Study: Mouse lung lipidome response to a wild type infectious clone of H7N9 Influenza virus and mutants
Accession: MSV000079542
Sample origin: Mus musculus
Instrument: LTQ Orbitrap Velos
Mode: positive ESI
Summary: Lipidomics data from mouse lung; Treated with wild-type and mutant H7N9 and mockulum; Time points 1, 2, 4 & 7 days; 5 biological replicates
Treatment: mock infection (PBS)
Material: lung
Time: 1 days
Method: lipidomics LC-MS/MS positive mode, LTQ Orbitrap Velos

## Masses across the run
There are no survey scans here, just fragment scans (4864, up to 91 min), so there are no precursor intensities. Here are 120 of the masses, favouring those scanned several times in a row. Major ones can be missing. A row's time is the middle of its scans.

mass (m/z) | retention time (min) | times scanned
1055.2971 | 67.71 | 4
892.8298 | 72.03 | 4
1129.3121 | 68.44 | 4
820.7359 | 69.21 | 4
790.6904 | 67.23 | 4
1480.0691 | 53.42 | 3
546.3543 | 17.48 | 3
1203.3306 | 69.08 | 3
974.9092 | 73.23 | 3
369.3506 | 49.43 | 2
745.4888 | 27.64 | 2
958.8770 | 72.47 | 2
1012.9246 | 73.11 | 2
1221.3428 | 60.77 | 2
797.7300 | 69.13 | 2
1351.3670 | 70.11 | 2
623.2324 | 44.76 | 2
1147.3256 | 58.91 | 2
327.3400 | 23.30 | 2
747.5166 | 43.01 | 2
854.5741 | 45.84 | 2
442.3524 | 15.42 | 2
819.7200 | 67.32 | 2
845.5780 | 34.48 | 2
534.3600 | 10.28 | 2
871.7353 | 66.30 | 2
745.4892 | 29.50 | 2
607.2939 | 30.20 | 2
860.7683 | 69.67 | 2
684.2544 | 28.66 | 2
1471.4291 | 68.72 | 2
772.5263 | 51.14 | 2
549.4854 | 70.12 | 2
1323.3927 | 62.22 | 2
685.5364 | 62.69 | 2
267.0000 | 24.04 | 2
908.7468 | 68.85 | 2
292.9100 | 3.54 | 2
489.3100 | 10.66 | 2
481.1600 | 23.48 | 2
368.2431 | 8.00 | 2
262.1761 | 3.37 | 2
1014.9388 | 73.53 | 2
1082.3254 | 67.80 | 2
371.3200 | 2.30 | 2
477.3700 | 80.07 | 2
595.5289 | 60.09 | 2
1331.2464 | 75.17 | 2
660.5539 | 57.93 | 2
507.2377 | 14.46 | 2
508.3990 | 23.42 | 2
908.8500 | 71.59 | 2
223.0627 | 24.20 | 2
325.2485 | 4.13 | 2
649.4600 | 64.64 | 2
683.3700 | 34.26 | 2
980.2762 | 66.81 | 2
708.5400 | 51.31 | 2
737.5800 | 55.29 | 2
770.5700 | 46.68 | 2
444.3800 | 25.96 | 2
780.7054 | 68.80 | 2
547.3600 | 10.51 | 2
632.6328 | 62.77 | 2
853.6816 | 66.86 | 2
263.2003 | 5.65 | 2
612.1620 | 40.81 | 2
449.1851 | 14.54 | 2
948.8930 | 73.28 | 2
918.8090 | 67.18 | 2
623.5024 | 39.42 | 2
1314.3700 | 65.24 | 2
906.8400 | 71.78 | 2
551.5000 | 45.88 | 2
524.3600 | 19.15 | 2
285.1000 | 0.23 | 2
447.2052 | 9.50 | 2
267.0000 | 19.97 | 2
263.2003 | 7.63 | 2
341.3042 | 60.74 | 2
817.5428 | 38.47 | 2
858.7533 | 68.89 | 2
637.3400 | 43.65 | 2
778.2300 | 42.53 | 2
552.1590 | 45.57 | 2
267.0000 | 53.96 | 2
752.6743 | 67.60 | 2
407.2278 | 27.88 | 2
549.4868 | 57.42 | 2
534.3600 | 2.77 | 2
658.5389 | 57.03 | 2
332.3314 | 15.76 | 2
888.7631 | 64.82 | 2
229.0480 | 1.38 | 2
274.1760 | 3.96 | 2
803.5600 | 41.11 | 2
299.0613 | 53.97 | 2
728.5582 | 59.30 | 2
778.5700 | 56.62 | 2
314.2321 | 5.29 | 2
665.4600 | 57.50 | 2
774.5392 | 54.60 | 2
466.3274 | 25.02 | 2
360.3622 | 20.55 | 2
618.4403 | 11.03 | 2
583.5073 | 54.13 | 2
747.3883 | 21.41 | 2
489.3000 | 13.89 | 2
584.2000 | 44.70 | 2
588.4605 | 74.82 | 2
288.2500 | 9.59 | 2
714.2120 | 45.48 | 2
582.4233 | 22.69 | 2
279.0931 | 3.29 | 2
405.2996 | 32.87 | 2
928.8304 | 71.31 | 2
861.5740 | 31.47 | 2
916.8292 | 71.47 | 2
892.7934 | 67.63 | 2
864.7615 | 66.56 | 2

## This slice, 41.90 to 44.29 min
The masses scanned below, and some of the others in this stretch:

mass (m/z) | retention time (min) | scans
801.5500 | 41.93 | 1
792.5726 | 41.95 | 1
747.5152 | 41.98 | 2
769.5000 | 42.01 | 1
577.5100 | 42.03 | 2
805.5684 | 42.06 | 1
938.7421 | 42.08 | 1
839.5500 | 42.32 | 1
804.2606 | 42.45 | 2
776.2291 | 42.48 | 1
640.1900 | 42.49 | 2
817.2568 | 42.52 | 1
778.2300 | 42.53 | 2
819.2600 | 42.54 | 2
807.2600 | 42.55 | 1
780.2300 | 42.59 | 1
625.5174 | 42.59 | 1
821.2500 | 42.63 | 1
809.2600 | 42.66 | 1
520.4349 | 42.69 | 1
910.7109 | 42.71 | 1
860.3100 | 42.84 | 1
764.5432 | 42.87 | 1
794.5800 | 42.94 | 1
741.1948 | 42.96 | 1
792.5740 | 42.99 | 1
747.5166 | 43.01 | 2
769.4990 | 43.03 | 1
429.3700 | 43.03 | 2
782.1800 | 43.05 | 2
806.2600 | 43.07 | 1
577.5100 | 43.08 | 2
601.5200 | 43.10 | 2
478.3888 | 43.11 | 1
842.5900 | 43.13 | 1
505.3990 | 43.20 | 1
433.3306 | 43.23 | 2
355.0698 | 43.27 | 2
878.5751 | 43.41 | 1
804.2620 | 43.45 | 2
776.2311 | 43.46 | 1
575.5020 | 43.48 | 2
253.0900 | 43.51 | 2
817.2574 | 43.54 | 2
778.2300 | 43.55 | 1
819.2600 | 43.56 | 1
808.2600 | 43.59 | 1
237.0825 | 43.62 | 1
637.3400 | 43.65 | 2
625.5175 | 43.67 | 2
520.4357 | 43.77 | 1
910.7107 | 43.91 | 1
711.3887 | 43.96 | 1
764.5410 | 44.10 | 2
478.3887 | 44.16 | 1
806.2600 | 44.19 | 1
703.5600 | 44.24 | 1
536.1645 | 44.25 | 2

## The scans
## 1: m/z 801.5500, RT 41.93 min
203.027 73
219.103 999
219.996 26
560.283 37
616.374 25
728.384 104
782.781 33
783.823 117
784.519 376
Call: Tentative composition C48H73N4O6+. Another ion of the same compound would help confirm this.

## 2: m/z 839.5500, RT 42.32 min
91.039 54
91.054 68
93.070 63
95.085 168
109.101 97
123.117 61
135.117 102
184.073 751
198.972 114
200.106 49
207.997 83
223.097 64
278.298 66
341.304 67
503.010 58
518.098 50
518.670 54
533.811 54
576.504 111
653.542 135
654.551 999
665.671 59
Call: Fragments with one fitting formula: 135.117 C10H15+, 109.101 C8H13+, 95.085 C7H11+, 93.070 C7H9+, 91.054 C7H7+. Formula: undetermined. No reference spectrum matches.

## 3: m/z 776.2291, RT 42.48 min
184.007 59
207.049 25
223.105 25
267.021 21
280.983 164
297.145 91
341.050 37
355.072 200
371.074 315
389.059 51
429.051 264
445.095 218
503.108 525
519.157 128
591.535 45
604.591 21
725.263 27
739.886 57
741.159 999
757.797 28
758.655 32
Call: Reads as siloxane background ion. A better scan would help confirm this. (p = 0.93)

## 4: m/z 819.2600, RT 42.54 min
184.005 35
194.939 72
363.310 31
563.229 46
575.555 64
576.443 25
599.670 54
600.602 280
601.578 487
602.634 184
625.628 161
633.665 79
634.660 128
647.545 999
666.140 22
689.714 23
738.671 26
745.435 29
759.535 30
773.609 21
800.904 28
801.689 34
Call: Tentative composition C44H44NaO14+. Some main peaks are unassigned, so the spectrum may be mixed.

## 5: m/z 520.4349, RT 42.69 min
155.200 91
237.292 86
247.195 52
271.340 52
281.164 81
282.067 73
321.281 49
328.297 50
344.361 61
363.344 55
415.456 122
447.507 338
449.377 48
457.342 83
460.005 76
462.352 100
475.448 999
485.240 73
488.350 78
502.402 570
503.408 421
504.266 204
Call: Assigned product ions: 503.408 C32H55O4+, 449.377 C32H49O+. Tentative composition C32H58NO4+. Some main peaks are unassigned, so the spectrum may be mixed.

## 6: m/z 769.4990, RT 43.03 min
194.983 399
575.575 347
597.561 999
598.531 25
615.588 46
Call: Tentative composition C40H75NaO10P+. Another ion of the same compound would help confirm this.

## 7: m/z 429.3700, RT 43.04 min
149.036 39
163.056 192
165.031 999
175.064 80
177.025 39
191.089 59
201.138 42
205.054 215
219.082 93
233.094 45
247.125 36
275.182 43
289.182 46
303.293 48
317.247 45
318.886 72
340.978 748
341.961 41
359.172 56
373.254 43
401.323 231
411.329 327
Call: The ion is C29H49O2+. A better scan would help confirm this. Some main peaks are unassigned, so the spectrum may be mixed.

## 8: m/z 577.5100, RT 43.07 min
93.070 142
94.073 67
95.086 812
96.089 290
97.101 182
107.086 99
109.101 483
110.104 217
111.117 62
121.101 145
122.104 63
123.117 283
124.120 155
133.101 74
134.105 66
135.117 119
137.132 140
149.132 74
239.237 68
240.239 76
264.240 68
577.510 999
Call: Fragments with one fitting formula: 123.117 C9H15+, 121.101 C9H13+, 109.101 C8H13+, 97.101 C7H13+, 95.086 C7H11+. Formula: undetermined. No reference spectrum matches.

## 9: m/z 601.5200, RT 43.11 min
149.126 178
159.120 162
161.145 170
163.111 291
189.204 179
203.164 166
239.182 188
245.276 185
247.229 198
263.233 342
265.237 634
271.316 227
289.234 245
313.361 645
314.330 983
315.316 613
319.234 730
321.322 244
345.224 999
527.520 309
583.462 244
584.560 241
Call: Precursor loses C2H2O3 to 527.520. Tentative composition C39H69O4+. A better scan would help confirm this. Some main peaks are unassigned, so the spectrum may be mixed.

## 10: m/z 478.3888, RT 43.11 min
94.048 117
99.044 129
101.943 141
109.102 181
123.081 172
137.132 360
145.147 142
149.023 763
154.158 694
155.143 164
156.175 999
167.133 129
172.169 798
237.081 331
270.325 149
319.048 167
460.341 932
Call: Fragments with one fitting formula: 156.175 C10H22N+, 154.158 C10H20N+, 137.132 C10H17+, 123.081 C8H11O+, 109.102 C8H13+. Formula: undetermined. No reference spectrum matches.

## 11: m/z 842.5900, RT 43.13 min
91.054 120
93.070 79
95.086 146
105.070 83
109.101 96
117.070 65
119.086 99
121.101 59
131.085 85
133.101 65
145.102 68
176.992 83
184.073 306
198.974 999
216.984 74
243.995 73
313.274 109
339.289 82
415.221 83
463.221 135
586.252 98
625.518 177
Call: Tentatively the lipid PC 38:4;O2 (C46H84NO10P, [M+H]+). The call may need more than this one scan. (p = 0.55)

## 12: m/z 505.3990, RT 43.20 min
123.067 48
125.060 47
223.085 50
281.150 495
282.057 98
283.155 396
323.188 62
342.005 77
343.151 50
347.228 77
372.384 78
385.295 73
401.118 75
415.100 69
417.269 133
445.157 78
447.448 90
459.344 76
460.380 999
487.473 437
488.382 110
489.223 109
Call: Precursor loses CH3NO to 460.380. Peaks explained: 460.380 C29H50NO3+, 281.150 C14H21N2O4+, 125.060 C7H9O2+. Tentative composition C30H53N2O4+. (p = 0.52)

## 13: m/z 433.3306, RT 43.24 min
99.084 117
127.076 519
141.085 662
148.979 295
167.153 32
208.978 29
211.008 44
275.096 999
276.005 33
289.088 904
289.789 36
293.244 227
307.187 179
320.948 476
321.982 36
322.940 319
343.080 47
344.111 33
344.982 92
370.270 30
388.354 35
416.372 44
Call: Tentative composition C27H45O4+. A better scan would help confirm this. Some main peaks are unassigned, so the spectrum may be mixed.

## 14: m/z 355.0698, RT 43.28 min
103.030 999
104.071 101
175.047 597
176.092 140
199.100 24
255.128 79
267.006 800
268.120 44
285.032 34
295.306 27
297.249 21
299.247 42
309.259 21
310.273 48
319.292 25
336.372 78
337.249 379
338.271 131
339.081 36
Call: Reads as siloxane background ion. A better scan would help confirm this. (p = 0.93)

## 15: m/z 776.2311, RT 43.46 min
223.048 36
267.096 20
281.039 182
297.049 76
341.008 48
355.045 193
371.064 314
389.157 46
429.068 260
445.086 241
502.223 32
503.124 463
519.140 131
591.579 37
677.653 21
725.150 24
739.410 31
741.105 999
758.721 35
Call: Reads as siloxane background ion. A better scan would help confirm this. (p = 0.93)

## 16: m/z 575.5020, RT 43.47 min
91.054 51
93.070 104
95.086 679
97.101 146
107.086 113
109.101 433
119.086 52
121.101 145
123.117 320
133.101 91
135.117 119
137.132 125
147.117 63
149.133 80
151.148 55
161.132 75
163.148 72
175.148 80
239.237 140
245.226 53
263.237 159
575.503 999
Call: Fragments: 123.117 C9H15+, 109.101 C8H13+, 95.086 C7H11+. The ion is C37H67O4+. (p = 0.99) Class: Glycerolipids.

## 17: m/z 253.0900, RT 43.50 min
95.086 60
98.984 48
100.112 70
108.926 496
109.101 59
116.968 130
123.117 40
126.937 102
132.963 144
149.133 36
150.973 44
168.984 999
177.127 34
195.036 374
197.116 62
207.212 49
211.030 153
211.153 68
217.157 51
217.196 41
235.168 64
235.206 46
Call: Fragments with one fitting formula: 109.101 C8H13+, 95.086 C7H11+. Formula: undetermined. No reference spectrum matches.

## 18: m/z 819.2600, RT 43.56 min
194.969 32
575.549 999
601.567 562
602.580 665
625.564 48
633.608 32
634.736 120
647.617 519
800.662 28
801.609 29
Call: Tentative composition C44H44NaO14+. Some main peaks are unassigned, so the spectrum may be mixed.

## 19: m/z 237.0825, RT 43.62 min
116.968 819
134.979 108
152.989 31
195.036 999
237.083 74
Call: Reads as inorganic or metal-containing ion. (p = 0.93)

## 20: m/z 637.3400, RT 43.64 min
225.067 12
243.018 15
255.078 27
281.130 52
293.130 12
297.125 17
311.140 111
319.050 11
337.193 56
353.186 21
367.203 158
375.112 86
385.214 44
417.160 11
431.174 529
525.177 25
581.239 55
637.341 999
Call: Tentative formulas, best first: C34H55O7P2+, score 0.38. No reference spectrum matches.

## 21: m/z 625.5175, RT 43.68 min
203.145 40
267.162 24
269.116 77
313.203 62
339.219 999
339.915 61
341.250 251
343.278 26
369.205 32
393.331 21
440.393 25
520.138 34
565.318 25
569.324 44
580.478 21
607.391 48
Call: The ion is C41H69O4+. A better scan would help confirm this. Some main peaks are unassigned, so the spectrum may be mixed.

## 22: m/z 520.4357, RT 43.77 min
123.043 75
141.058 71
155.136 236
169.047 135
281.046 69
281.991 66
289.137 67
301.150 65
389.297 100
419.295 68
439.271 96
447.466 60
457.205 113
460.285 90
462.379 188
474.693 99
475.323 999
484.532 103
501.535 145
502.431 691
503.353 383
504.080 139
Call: Tentative composition C32H58NO4+. Some main peaks are unassigned, so the spectrum may be mixed.

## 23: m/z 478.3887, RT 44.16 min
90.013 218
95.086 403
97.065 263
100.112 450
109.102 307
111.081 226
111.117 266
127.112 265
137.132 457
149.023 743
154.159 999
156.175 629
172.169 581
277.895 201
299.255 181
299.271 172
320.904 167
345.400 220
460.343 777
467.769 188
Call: Tentative composition C29H52NO4+. A better scan would help confirm this. (p = 0.73)

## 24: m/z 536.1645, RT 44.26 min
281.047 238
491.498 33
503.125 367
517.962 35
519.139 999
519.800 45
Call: Reads as siloxane background ion. A better scan would help confirm this. (p = 0.93)

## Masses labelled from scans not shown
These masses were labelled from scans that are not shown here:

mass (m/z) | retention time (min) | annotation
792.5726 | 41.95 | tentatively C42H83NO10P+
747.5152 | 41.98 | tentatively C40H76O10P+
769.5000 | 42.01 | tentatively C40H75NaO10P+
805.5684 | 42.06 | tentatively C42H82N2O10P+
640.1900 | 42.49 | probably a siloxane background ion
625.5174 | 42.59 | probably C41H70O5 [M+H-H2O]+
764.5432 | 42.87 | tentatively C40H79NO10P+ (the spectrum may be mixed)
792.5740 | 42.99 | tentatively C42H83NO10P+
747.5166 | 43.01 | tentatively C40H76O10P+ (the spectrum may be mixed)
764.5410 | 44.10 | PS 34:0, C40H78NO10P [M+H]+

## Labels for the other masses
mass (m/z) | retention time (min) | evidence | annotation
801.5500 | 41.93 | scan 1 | tentatively C48H73N4O6+
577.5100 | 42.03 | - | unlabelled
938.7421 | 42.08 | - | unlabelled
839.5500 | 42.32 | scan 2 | unlabelled
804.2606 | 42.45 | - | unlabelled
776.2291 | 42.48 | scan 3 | probably a siloxane background ion
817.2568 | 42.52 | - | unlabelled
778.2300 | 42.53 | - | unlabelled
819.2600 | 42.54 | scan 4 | tentatively C44H44NaO14+ (the spectrum may be mixed)
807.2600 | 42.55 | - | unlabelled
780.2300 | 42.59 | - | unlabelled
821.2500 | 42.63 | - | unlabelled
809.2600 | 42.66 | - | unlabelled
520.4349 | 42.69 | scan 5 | tentatively C32H58NO4+ (the spectrum may be mixed)
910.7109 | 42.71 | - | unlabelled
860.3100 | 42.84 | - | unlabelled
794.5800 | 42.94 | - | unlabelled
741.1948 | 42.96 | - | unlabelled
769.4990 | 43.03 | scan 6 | tentatively C40H75NaO10P+
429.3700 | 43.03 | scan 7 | probably C29H49O2+ (the spectrum may be mixed)
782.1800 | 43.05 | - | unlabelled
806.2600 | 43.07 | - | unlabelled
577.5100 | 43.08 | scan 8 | unlabelled
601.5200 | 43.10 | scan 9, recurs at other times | tentatively C39H69O4+ (the spectrum may be mixed) (perhaps background, or a peak's tail)
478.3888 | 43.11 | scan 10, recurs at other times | unlabelled (perhaps background, or a peak's tail)
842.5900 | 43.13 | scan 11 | tentatively PC 38:4;O2, C46H84NO10P [M+H]+
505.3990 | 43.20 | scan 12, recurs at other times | tentatively C30H53N2O4+ (perhaps background, or a peak's tail)
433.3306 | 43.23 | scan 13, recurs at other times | tentatively C27H45O4+ (the spectrum may be mixed) (perhaps background, or a peak's tail)
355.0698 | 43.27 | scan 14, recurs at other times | probably a siloxane background ion (perhaps background, or a peak's tail)
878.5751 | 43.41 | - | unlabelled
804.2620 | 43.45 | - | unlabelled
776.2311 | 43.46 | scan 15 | probably a siloxane background ion
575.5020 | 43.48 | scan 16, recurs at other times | C37H67O4+ (perhaps background, or a peak's tail)
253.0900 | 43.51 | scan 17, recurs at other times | unlabelled (perhaps background, or a peak's tail)
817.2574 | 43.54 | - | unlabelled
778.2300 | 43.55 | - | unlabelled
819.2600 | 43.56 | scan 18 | tentatively C44H44NaO14+ (the spectrum may be mixed)
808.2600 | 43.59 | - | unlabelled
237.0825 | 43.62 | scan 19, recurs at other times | probably an inorganic or metal-containing ion (perhaps background, or a peak's tail)
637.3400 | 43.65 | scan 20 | unlabelled
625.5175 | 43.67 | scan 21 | probably C41H69O4+ (the spectrum may be mixed)
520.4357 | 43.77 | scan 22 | tentatively C32H58NO4+ (the spectrum may be mixed)
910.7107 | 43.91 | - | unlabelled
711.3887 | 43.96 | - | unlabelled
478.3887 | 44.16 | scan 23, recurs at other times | tentatively C29H52NO4+ (perhaps background, or a peak's tail)
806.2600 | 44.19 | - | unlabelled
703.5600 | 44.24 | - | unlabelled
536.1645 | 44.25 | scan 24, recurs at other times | probably a siloxane background ion (perhaps background, or a peak's tail)